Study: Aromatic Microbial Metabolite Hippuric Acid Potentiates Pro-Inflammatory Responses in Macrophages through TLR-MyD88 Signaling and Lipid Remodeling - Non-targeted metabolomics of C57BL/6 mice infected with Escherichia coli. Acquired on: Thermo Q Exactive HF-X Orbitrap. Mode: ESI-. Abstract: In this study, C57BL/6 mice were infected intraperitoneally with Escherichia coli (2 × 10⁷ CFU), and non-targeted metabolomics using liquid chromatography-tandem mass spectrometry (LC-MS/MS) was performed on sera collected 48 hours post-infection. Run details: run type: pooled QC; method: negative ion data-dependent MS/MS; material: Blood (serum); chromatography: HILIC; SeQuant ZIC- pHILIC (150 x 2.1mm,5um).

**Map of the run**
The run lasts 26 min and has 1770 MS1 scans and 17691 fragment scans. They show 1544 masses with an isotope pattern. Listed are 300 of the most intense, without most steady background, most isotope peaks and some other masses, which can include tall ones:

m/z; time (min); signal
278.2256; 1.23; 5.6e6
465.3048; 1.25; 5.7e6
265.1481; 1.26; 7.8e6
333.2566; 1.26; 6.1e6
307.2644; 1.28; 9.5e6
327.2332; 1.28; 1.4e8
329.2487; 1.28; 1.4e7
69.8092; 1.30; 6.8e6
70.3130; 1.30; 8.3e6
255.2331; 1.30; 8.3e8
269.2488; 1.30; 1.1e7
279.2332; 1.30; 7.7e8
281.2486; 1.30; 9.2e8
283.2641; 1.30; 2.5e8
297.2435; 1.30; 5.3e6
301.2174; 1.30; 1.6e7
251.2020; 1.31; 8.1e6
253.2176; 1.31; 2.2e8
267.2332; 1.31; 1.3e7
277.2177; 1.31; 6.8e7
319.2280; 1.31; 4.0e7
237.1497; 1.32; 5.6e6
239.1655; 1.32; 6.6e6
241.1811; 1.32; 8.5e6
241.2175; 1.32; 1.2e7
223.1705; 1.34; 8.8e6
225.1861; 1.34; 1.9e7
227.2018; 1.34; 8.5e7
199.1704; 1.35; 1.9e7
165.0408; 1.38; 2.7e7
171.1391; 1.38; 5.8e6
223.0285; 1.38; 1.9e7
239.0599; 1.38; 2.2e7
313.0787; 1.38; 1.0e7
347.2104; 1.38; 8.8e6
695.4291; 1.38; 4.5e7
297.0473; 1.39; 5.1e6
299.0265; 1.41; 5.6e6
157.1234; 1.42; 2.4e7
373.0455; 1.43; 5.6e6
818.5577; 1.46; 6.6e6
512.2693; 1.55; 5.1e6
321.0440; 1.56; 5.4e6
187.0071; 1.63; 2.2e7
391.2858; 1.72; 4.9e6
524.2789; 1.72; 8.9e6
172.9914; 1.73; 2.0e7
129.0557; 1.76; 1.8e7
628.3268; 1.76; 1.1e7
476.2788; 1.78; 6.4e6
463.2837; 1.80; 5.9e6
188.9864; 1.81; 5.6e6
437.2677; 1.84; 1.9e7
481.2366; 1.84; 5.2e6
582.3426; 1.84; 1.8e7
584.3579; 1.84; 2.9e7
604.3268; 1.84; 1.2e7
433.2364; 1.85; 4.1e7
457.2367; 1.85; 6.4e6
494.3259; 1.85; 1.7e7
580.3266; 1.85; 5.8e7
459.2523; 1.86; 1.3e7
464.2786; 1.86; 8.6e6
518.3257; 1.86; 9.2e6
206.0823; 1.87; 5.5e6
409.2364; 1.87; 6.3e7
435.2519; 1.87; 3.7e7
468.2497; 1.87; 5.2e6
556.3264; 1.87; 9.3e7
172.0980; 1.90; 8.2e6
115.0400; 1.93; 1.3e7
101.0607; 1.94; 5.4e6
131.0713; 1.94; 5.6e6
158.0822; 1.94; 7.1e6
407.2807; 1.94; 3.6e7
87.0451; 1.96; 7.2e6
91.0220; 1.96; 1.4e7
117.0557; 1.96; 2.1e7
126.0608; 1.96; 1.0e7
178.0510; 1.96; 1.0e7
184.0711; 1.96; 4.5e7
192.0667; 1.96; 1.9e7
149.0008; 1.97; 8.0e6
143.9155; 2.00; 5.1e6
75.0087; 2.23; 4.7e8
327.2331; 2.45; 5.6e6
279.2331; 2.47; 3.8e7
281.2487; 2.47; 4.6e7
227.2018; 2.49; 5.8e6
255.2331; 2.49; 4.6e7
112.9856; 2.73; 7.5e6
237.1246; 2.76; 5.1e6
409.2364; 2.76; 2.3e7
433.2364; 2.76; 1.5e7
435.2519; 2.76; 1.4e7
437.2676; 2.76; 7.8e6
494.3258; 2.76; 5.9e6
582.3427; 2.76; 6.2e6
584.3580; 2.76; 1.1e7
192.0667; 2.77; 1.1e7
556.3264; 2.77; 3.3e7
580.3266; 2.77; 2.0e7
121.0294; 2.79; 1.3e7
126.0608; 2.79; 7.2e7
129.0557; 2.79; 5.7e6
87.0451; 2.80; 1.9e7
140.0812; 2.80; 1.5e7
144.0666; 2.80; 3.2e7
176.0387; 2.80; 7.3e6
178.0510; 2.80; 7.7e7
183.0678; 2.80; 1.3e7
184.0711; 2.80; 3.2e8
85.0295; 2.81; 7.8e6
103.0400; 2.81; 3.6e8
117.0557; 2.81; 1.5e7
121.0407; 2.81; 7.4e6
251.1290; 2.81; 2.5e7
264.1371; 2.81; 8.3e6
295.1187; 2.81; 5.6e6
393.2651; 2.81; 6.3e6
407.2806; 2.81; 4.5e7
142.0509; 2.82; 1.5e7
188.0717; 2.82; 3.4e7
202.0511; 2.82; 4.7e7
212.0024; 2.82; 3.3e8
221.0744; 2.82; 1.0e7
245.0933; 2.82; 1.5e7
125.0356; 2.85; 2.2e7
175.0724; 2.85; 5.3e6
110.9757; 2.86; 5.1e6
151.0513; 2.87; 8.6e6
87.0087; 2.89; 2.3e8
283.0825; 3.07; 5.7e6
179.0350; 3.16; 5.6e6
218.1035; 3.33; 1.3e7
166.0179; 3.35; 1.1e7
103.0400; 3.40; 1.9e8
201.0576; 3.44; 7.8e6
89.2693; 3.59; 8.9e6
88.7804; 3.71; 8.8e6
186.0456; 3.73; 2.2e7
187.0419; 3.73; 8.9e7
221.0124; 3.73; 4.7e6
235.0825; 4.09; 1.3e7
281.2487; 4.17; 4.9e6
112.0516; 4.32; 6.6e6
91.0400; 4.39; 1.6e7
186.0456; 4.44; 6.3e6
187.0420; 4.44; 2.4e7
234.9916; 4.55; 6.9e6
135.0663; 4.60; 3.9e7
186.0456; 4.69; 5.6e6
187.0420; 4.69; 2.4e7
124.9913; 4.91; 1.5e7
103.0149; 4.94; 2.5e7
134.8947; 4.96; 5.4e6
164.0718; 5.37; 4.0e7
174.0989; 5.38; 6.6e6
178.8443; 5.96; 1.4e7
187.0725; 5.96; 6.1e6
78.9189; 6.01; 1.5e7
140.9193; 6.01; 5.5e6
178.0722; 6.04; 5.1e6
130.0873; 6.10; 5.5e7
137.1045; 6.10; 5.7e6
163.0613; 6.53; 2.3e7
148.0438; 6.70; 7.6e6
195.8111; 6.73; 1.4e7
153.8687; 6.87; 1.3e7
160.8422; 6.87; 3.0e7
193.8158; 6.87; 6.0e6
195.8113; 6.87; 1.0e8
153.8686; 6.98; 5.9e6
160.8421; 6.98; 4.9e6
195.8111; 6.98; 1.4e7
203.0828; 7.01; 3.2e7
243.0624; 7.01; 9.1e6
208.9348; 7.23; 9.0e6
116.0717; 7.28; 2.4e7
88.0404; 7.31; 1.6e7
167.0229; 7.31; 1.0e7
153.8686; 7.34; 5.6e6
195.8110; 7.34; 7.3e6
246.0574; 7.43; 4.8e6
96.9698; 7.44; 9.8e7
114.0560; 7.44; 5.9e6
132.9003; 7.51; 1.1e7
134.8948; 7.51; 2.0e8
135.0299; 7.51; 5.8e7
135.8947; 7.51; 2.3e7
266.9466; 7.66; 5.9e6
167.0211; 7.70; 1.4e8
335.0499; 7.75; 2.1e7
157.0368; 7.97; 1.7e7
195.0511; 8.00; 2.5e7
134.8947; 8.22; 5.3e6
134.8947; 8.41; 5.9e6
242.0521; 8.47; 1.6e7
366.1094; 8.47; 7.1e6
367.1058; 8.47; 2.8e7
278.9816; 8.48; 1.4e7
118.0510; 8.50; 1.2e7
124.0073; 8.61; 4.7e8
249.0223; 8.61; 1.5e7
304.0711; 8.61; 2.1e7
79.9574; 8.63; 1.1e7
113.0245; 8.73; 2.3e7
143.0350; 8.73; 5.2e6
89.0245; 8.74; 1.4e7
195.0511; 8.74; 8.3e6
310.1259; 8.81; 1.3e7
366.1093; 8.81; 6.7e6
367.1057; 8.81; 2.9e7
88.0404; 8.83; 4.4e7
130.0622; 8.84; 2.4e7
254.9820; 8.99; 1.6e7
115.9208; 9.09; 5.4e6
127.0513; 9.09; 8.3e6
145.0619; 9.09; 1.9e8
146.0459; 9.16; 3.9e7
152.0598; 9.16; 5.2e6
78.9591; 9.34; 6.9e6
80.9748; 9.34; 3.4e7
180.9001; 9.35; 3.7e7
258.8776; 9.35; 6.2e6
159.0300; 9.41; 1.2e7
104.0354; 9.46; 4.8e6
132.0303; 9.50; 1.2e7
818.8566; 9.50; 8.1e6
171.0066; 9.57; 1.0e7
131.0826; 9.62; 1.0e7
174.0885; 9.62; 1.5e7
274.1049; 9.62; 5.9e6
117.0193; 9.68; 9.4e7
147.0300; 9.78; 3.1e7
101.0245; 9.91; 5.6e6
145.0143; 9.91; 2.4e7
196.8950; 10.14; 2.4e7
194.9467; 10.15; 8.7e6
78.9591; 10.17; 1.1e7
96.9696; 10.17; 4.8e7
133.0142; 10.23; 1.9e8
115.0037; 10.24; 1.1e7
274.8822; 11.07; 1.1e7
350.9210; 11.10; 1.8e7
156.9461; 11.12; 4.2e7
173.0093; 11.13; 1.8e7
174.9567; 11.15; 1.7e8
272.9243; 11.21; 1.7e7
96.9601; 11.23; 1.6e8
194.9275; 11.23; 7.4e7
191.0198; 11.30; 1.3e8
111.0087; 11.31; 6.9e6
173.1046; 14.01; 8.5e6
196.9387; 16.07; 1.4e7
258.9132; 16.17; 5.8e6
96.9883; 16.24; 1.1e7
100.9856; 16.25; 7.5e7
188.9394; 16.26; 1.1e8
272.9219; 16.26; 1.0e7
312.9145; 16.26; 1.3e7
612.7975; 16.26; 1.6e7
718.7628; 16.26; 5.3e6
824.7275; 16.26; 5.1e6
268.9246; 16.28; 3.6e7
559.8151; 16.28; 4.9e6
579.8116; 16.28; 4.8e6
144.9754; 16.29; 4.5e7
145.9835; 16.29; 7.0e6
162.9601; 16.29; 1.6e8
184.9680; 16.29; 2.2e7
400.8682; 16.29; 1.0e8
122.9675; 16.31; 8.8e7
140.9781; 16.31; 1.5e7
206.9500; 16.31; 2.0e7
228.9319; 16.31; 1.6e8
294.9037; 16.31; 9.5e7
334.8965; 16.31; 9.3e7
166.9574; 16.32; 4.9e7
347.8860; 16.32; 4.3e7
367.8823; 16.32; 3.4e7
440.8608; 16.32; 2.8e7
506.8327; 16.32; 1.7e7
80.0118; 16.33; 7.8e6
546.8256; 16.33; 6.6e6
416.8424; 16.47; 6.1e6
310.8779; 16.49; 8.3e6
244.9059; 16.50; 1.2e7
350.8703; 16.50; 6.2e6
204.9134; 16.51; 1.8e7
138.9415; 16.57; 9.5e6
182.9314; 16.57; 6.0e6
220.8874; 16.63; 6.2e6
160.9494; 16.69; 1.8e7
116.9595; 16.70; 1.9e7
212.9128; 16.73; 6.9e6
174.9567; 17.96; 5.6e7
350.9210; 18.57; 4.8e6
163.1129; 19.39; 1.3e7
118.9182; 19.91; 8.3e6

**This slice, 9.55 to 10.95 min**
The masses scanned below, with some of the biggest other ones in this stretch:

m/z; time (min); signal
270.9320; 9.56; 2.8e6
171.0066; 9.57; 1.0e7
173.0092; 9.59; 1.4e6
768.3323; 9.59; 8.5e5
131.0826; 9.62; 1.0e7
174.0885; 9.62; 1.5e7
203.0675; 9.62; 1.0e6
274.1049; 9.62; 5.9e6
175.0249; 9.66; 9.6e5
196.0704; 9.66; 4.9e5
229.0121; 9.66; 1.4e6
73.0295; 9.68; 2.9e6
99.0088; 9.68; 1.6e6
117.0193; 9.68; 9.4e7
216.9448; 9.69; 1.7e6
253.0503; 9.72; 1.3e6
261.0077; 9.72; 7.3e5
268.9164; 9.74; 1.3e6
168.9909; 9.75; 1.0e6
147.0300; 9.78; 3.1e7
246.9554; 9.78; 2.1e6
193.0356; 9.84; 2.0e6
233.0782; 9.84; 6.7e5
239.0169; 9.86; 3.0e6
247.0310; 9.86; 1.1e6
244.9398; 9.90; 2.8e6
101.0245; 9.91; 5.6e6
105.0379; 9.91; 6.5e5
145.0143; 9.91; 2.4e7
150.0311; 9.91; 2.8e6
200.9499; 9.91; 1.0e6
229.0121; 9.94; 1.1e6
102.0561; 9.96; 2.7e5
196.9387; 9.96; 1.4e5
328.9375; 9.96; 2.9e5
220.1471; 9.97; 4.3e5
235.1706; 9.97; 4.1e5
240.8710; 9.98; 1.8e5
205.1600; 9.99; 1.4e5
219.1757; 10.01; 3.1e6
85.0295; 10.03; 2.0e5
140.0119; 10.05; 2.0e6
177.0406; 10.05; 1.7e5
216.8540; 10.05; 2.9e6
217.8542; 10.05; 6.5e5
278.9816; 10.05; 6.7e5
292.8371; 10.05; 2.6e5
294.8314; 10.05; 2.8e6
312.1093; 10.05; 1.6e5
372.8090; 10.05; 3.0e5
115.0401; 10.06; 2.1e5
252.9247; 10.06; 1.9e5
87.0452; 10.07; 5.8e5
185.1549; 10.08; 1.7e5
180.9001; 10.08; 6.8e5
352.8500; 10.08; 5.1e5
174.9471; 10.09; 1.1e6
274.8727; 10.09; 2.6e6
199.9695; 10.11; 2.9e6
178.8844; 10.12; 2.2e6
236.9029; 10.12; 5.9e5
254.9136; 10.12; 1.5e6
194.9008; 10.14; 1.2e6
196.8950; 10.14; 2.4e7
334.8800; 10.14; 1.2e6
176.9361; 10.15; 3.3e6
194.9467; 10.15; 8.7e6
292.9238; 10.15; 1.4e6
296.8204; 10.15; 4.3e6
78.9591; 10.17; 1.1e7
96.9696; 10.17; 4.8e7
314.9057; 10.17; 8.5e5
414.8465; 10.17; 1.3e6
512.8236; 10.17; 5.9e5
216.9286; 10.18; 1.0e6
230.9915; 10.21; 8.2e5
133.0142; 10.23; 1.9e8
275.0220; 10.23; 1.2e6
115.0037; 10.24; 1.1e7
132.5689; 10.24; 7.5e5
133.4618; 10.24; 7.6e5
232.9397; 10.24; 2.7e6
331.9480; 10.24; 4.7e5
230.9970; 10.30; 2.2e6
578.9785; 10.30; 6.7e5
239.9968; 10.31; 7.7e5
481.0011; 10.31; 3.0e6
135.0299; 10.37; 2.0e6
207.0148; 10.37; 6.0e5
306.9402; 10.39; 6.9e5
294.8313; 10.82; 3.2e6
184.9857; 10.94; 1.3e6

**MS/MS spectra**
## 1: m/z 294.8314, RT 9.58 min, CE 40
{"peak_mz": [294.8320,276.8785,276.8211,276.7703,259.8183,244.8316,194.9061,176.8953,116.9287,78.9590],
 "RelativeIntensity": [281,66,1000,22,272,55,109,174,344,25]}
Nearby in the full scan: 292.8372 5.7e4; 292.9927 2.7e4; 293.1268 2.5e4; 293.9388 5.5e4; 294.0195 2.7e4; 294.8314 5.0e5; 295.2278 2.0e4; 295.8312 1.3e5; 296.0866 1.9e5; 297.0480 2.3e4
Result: Reads as inorganic or metal-containing ion. Estimated probability 0.80.

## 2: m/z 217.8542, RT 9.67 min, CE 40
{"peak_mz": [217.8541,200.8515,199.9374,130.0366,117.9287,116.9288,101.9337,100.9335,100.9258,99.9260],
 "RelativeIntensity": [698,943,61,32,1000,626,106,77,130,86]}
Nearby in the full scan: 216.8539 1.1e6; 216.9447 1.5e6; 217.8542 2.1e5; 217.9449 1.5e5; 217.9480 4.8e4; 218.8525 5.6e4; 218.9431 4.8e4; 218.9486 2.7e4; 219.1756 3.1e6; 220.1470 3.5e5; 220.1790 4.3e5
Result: Reads as inorganic or metal-containing ion. Estimated probability 0.80.

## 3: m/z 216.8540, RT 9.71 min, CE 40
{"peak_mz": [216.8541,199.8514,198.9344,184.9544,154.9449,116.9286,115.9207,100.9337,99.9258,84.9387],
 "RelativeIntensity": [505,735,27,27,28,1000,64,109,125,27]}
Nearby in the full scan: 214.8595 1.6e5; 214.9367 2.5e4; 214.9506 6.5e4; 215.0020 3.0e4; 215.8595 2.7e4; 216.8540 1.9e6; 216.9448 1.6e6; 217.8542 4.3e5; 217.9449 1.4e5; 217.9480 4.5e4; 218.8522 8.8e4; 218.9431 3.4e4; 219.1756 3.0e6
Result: Reads as inorganic or metal-containing ion. Estimated probability 0.80.

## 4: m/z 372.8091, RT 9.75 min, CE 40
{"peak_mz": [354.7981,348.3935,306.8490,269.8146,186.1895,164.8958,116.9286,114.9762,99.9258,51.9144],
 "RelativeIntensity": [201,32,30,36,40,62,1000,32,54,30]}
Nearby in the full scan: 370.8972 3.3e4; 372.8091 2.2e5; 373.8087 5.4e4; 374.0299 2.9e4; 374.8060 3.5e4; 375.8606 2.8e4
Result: Reads as inorganic or metal-containing ion. Estimated probability 0.80.

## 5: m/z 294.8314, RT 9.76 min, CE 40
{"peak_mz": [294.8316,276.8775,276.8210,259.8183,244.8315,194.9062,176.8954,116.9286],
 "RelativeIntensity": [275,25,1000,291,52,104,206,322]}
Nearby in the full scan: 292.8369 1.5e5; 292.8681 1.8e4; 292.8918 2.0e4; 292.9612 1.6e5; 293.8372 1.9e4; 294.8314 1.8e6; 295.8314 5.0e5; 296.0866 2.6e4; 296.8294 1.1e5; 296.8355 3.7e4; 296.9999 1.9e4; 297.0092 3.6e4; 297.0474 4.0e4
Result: Reads as inorganic or metal-containing ion. Estimated probability 0.80.

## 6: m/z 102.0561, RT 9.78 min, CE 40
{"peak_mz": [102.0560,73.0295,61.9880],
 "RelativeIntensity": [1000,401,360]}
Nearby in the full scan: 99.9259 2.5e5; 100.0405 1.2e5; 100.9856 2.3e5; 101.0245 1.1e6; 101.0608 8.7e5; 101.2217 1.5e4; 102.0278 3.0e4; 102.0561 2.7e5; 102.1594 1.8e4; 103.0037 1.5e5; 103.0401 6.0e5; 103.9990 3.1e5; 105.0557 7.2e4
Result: Ion formula C4H8NO2-; adduct and structure open. Estimated probability 1.00. Class: Carboxylic acids and derivatives.
Peak formulas, by exact mass:
- 73.0295 C3H5O2-
- 102.0560 C4H8NO2- (precursor)

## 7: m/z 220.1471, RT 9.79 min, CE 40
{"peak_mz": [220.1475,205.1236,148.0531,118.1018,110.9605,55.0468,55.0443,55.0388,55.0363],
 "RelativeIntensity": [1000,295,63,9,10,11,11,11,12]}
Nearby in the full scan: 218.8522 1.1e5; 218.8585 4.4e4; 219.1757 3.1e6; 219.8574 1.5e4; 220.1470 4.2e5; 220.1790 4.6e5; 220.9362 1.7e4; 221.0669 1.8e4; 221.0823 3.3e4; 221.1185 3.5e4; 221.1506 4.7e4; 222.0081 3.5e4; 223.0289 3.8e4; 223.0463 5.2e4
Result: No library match. Candidate ion formulas, none certain: C10H23NO2P- 0.08. The spectrum may be mixed.

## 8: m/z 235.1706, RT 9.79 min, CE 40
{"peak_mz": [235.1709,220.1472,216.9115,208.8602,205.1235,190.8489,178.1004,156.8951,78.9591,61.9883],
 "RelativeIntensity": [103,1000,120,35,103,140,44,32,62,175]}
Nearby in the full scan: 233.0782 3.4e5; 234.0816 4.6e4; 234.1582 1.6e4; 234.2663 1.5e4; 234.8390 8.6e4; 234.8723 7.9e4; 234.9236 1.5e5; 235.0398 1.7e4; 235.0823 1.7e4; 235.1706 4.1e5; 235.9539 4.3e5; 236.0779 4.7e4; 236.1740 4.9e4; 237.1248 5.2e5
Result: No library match. Candidate ion formulas, none certain: C15H23O2- 0.82.

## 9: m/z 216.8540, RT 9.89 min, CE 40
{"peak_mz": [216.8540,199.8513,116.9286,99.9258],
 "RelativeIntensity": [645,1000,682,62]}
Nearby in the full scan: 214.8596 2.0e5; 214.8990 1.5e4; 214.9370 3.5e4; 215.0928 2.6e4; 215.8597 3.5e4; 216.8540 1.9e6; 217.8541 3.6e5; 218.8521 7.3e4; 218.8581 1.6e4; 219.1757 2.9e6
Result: Reads as inorganic or metal-containing ion. Estimated probability 0.80.

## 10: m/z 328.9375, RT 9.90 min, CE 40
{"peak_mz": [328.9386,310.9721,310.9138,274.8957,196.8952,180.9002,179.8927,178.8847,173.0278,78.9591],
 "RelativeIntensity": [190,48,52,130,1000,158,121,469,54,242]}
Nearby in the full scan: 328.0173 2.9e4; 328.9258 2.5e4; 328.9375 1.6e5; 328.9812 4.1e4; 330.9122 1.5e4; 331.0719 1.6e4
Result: Reads as inorganic or metal-containing ion. Estimated probability 0.80.

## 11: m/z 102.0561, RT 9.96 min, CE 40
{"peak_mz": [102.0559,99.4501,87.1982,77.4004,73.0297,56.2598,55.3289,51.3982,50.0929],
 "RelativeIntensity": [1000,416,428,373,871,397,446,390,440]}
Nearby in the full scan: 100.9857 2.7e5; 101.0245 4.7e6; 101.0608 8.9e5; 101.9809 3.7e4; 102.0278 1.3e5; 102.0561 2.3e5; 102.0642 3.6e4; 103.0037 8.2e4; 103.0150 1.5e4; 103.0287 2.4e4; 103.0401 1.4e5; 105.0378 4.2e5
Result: Ion formula C4H8NO2-; adduct and structure open. This scan alone may not settle the call. Some main peaks are unassigned, so the spectrum may be mixed.

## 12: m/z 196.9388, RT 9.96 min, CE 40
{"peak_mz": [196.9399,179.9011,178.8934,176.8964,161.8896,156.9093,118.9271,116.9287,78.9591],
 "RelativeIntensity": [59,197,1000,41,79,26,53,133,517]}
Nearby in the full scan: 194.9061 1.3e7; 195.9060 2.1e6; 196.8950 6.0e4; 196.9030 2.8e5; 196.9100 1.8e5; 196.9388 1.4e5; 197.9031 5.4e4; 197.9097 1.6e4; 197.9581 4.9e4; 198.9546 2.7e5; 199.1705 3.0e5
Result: Ion formula CH4NaO6P2-; adduct and structure open. This ion alone may not settle the call. The spectrum may be mixed.

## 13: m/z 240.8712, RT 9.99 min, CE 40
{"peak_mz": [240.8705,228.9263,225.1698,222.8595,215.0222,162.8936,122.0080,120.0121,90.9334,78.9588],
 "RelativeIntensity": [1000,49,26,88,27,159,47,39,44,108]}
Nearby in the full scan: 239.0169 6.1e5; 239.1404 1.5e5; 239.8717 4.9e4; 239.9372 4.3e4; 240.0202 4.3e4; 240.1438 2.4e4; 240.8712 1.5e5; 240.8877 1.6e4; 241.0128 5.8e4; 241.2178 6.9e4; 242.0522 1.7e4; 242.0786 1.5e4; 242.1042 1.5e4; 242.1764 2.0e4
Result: Reads as inorganic or metal-containing ion. Estimated probability 0.80.

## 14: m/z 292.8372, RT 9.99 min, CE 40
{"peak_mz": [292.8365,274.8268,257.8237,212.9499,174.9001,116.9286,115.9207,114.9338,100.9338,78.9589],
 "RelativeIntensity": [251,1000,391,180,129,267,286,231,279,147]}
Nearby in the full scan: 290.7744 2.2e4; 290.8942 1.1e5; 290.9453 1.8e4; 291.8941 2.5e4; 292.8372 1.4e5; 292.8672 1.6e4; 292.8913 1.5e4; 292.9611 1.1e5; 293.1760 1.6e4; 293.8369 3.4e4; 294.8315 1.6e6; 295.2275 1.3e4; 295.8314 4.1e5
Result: Reads as inorganic or metal-containing ion. Estimated probability 0.80. The spectrum may be mixed.

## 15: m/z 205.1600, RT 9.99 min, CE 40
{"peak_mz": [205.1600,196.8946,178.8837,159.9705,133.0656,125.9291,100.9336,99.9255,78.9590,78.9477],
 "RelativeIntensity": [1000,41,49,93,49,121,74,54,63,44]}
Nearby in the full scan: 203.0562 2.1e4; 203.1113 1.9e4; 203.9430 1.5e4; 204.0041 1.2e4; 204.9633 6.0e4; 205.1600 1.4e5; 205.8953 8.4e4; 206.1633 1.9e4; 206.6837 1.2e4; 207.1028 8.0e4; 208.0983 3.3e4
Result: Tentative composition C14H21O-. This spectrum alone may not be enough to confirm it.

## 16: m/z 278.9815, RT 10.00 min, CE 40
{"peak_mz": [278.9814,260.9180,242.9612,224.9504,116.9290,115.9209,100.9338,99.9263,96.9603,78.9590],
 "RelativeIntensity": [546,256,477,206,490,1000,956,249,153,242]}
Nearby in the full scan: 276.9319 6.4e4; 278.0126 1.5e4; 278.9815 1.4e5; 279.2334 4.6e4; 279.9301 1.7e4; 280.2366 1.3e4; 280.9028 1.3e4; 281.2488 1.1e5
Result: Reads as inorganic or metal-containing ion. Estimated probability 0.80.

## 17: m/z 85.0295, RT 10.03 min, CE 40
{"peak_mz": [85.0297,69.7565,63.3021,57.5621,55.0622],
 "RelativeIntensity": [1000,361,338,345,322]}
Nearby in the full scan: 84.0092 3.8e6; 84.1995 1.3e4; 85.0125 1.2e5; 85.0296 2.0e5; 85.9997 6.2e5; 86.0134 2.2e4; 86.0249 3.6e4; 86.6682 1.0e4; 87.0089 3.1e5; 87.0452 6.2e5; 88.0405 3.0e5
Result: Ion formula C4H5O2-; adduct and structure open. May be an in-source fragment. Some main peaks are unassigned, so the spectrum may be mixed.

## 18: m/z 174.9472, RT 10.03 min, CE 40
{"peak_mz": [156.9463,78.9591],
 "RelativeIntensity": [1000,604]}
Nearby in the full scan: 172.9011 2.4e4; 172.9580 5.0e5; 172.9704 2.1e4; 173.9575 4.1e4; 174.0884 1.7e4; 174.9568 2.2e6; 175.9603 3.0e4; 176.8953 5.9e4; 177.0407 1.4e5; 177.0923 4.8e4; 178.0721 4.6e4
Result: Reads as inorganic or metal-containing ion. Estimated probability 0.80. The spectrum may be mixed.

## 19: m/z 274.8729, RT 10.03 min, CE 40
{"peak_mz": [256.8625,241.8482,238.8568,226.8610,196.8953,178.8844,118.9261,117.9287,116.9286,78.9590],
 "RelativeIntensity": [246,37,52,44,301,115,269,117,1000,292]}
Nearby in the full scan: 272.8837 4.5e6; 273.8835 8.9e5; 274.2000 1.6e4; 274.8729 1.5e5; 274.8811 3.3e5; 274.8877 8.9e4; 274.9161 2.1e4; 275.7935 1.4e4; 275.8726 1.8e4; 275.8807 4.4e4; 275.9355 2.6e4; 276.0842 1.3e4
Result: Reads as inorganic or metal-containing ion. Estimated probability 0.80. The spectrum may be mixed.

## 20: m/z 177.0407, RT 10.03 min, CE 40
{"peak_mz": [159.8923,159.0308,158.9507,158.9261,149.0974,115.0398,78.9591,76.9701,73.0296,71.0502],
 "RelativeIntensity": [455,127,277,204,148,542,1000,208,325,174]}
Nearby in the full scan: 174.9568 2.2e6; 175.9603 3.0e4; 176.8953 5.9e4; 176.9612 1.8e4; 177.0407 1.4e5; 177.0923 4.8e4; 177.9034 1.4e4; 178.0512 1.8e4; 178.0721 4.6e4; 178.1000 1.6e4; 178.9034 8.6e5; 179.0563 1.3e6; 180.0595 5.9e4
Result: Tentative composition C6H9O6-.

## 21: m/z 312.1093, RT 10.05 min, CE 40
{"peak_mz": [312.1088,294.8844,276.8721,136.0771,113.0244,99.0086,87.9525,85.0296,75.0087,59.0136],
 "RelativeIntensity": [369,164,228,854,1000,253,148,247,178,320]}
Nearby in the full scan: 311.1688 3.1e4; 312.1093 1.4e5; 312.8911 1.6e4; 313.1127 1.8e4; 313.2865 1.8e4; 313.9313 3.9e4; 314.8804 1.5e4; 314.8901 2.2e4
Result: Tentatively CN(C)c1ccc(OC2OC(C(=O)O)C(O)C(O)C2O)cc1 or a related isomer (C14H19NO7, [M-H]-). Estimated probability 0.50.
Peak formulas, by exact mass:
- 59.0136 C2H3O2-
- 75.0087 C2H3O3-
- 85.0296 C4H5O2-
- 99.0086 C4H3O3-
- 113.0244 C5H5O3-
- 136.0771 C8H10NO-
- 312.1088 C14H18NO7- (precursor)

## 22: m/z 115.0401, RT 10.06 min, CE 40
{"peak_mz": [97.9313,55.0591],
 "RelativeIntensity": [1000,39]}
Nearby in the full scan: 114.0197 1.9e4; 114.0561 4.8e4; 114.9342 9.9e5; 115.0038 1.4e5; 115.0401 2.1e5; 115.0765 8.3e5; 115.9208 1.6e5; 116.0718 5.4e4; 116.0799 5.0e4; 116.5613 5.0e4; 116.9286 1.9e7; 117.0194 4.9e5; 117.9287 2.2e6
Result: Ion formula C5H7O3-; adduct and structure open. This scan alone may not settle the call. The spectrum may be mixed.

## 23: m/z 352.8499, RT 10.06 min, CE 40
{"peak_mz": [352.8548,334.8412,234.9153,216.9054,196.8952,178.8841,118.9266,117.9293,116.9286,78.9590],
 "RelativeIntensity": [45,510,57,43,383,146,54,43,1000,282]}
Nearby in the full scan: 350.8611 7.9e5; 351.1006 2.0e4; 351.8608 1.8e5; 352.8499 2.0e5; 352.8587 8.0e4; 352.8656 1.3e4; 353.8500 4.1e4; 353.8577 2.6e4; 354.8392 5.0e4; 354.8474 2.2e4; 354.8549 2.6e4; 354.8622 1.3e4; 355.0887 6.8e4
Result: Reads as inorganic or metal-containing ion. Estimated probability 0.80.

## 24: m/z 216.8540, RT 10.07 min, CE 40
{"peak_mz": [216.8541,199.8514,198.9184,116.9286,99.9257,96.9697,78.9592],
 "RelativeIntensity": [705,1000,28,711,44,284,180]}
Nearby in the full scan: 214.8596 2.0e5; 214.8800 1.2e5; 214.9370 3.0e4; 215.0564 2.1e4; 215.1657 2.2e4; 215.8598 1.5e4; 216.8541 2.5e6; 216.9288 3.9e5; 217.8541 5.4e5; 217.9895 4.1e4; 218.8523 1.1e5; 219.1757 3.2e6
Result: Reads as inorganic or metal-containing ion. Estimated probability 0.80.

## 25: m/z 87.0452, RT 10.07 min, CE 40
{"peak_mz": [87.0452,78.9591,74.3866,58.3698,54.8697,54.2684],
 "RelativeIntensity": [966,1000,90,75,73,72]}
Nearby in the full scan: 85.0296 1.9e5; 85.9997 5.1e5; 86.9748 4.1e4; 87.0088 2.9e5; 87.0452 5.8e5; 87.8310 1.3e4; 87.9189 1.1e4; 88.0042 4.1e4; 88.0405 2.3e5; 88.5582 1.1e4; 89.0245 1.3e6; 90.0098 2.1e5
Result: Tentative composition C4H7O2-. This ion alone may not settle the call.

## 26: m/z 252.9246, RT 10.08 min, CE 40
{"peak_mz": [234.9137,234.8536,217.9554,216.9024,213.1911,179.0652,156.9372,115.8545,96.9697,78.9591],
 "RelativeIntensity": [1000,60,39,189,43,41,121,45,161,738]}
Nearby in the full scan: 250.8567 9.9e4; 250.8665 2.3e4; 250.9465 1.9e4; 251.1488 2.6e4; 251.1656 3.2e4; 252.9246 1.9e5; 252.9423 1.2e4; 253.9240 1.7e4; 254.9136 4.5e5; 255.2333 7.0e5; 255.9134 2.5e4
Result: Reads as inorganic or metal-containing ion. Estimated probability 0.80.

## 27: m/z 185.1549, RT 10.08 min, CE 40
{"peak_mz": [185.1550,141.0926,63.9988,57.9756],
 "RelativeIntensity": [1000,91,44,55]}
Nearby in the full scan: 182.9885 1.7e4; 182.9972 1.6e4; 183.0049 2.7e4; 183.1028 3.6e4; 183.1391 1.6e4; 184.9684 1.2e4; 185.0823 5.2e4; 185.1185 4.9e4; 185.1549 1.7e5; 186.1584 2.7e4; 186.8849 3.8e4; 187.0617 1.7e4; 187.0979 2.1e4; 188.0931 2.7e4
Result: Ion C11H21O2-, likely [M-H]- of C11H22O2; structure open.

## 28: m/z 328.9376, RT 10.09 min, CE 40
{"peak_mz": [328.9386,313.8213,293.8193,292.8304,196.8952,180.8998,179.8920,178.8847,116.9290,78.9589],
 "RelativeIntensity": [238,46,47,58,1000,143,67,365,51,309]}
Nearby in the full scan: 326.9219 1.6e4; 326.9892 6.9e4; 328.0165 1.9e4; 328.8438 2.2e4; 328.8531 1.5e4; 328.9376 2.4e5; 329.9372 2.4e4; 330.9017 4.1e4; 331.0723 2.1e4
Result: Reads as inorganic or metal-containing ion. Estimated probability 0.80.

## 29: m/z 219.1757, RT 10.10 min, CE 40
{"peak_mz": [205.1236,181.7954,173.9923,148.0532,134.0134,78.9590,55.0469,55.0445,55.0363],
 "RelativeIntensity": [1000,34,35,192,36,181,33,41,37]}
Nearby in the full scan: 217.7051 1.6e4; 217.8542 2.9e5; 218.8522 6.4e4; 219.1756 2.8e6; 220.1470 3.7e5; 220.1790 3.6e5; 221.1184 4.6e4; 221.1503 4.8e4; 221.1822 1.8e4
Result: Tentative composition C15H23O-. Some main peaks are unassigned, so the spectrum may be mixed.

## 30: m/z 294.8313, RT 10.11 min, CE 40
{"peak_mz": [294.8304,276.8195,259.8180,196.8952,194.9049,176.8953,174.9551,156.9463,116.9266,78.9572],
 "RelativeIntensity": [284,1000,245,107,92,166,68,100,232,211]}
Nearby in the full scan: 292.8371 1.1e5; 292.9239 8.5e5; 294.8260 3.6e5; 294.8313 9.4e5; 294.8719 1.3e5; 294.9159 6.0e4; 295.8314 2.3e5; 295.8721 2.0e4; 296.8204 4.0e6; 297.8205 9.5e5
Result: Reads as inorganic or metal-containing ion. Estimated probability 0.80.

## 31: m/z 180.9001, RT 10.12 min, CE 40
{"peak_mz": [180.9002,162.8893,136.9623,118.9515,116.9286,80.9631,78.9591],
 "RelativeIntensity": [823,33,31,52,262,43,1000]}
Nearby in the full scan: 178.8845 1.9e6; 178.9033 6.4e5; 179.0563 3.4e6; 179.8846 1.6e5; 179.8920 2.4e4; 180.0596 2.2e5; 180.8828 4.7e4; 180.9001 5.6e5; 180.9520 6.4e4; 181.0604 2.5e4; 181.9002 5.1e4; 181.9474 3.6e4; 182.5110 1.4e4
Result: Reads as inorganic or metal-containing ion. Estimated probability 0.80.

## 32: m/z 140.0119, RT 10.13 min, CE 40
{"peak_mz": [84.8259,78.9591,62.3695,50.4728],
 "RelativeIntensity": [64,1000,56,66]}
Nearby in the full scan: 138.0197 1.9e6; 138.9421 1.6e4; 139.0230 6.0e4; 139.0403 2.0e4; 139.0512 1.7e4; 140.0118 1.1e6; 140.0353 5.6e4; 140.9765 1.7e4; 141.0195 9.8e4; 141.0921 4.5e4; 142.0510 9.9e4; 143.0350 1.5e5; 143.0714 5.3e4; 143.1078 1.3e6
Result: Ion C2H7NO4P-, likely [M-H]- of C2H8NO4P; structure open. Estimated probability 0.86. Class: Organic phosphoric acids and derivatives. This scan alone may not settle the call.
Peak formulas, by exact mass:
- 78.9591 O3P-
Ranked candidates for C2H8NO4P [M-H]-:
- Ethanolamine phosphate, NCCOP(=O)(O)O (0.33)
- [methoxy(methyl)amino]phosphonic acid, CON(C)P(=O)(O)O (0.03)
- not listed (0.64)

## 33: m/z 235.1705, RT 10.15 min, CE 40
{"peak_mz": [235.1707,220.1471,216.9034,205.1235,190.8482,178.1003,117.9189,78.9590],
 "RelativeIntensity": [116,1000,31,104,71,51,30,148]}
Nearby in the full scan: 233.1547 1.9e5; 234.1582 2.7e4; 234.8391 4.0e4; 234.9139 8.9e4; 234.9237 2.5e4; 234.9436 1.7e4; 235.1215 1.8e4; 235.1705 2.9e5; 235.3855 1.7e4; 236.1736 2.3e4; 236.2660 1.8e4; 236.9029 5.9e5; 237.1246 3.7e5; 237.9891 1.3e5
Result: Tentatively 2,6-di-tert-butyl-4-methoxyphenol, COc1cc(C(C)(C)C)c(O)c(C(C)(C)C)c1 (C15H24O2, [M-H]-). Estimated probability 0.51.
Peak formulas, by exact mass:
- 205.1235 C13H17O2-
- 220.1471 C14H20O2-•
- 235.1707 C15H23O2- (precursor)
Ranked candidates for C15H24O2 [M-H]-:
- 2,6-di-tert-butyl-4-methoxyphenol, COc1cc(C(C)(C)C)c(O)c(C(C)(C)C)c1 (0.51)
- 2,5-Di-tert-butyl-4-methoxyphenol, COc1cc(C(C)(C)C)c(O)cc1C(C)(C)C (0.17)
- not listed (0.32)

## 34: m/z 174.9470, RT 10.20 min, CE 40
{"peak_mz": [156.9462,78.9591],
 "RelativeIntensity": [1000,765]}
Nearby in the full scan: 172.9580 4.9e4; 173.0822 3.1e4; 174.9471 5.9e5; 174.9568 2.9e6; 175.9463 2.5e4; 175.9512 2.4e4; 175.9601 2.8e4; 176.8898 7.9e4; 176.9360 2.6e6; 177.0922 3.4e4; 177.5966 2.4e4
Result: Reads as inorganic or metal-containing ion. Estimated probability 0.80. The spectrum may be mixed.

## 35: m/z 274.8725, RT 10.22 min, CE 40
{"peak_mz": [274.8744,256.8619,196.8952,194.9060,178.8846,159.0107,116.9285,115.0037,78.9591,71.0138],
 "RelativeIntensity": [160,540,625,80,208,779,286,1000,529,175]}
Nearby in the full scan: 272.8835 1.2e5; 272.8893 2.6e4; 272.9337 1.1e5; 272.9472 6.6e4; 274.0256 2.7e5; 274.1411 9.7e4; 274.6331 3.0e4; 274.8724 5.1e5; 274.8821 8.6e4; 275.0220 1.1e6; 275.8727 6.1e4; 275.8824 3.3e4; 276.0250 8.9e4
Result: Reads as inorganic or metal-containing ion. Estimated probability 0.80. The spectrum may be mixed.

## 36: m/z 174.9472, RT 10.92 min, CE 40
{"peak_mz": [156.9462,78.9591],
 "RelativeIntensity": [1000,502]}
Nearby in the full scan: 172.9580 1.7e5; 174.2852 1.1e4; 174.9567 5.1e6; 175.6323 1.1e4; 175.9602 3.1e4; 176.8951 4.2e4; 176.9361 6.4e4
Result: Reads as inorganic or metal-containing ion. Estimated probability 0.80. The spectrum may be mixed.

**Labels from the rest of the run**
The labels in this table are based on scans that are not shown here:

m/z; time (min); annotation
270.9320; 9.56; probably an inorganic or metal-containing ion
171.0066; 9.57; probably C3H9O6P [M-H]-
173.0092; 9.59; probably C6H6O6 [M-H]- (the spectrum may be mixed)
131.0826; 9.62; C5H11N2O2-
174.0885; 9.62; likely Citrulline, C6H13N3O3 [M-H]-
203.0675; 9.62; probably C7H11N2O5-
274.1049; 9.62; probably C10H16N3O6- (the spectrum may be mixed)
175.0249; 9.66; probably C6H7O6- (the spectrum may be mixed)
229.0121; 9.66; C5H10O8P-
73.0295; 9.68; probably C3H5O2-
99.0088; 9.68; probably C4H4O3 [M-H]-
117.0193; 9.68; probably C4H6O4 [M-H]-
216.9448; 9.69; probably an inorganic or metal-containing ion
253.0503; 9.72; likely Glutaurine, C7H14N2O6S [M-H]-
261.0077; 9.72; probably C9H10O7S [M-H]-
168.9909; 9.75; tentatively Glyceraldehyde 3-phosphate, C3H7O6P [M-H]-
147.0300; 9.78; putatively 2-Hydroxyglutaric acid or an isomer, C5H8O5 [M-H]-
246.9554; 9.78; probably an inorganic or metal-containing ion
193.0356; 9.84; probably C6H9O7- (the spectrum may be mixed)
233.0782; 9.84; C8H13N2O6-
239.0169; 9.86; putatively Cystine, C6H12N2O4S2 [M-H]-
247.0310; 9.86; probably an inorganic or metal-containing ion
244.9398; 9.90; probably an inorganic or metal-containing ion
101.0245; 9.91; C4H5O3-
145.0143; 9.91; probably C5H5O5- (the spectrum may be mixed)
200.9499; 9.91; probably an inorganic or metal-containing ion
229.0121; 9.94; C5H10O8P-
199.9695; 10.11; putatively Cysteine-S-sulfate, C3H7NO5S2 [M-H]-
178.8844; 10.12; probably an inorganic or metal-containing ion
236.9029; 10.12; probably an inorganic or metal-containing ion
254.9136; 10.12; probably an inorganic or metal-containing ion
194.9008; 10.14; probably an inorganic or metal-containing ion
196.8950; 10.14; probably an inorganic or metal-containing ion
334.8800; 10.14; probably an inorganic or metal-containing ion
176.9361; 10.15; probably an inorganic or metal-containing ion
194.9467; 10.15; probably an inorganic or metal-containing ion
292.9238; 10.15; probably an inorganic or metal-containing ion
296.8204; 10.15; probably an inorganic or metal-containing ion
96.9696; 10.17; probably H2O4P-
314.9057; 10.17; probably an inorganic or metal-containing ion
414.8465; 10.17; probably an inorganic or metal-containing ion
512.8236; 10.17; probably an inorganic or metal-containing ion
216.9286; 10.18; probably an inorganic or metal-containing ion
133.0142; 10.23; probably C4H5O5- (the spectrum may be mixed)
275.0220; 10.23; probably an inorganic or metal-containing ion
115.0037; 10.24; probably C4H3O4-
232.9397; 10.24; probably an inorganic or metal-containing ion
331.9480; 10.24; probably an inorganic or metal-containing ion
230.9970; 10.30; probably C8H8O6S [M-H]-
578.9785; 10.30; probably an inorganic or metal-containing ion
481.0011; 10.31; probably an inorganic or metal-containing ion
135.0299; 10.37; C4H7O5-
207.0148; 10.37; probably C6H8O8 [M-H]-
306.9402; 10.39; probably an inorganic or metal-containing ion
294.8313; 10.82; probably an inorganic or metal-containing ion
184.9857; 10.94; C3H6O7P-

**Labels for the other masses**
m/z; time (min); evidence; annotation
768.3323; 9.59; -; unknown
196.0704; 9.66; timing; probably [M+Na-2H]- of the molecule that gives 174.0885 (likely Citrulline)
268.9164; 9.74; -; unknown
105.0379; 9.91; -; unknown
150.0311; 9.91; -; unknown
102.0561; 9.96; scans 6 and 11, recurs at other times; C4H8NO2- (perhaps background, or a peak's tail)
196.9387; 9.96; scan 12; probably CH4NaO6P2- (the spectrum may be mixed)
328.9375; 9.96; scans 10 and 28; probably an inorganic or metal-containing ion
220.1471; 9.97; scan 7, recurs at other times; unknown (perhaps background, or a peak's tail)
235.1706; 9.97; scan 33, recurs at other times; tentatively 2,6-di-tert-butyl-4-methoxyphenol, C15H24O2 [M-H]-, usually a lab contaminant (perhaps background, or a peak's tail)
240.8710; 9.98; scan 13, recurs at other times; probably an inorganic or metal-containing ion (perhaps background, or a peak's tail)
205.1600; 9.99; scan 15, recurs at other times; tentatively C14H21O- (perhaps background, or a peak's tail)
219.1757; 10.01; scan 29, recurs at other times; tentatively C15H23O- (the spectrum may be mixed) (perhaps background, or a peak's tail)
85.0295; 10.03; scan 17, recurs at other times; probably C4H5O2- (the spectrum may be mixed) (perhaps background, or a peak's tail)
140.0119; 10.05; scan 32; probably C2H8NO4P [M-H]-
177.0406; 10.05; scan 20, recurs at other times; tentatively C6H9O6- (perhaps background, or a peak's tail)
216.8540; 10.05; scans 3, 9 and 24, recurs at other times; probably an inorganic or metal-containing ion (perhaps background, or a peak's tail)
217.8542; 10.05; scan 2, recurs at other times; probably an inorganic or metal-containing ion (perhaps background, or a peak's tail)
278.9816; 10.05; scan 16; probably an inorganic or metal-containing ion
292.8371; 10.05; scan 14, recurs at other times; probably an inorganic or metal-containing ion (perhaps background, or a peak's tail)
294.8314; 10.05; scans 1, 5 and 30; probably an inorganic or metal-containing ion
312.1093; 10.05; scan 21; tentatively CN(C)c1ccc(OC2OC(C(=O)O)C(O)C(O)C2O)cc1 or an isomer, C14H19NO7 [M-H]-
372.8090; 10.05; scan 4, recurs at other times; probably an inorganic or metal-containing ion (perhaps background, or a peak's tail)
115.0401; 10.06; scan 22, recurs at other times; probably C5H7O3- (the spectrum may be mixed) (perhaps background, or a peak's tail)
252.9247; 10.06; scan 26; probably an inorganic or metal-containing ion
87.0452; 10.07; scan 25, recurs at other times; tentatively C4H7O2- (perhaps background, or a peak's tail)
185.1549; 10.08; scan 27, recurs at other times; probably C11H22O2 [M-H]- (perhaps background, or a peak's tail)
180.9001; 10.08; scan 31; probably an inorganic or metal-containing ion
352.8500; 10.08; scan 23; probably an inorganic or metal-containing ion
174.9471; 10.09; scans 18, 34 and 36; probably an inorganic or metal-containing ion
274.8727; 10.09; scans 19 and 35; probably an inorganic or metal-containing ion
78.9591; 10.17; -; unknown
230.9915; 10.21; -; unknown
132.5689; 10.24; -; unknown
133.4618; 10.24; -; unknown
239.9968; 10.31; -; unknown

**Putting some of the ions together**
- At 9.62 min, 2 masses probably come from one molecule, likely Citrulline (C6H13N3O3): 174.0885 [M-H]- and 196.0704 [M+Na-2H]-.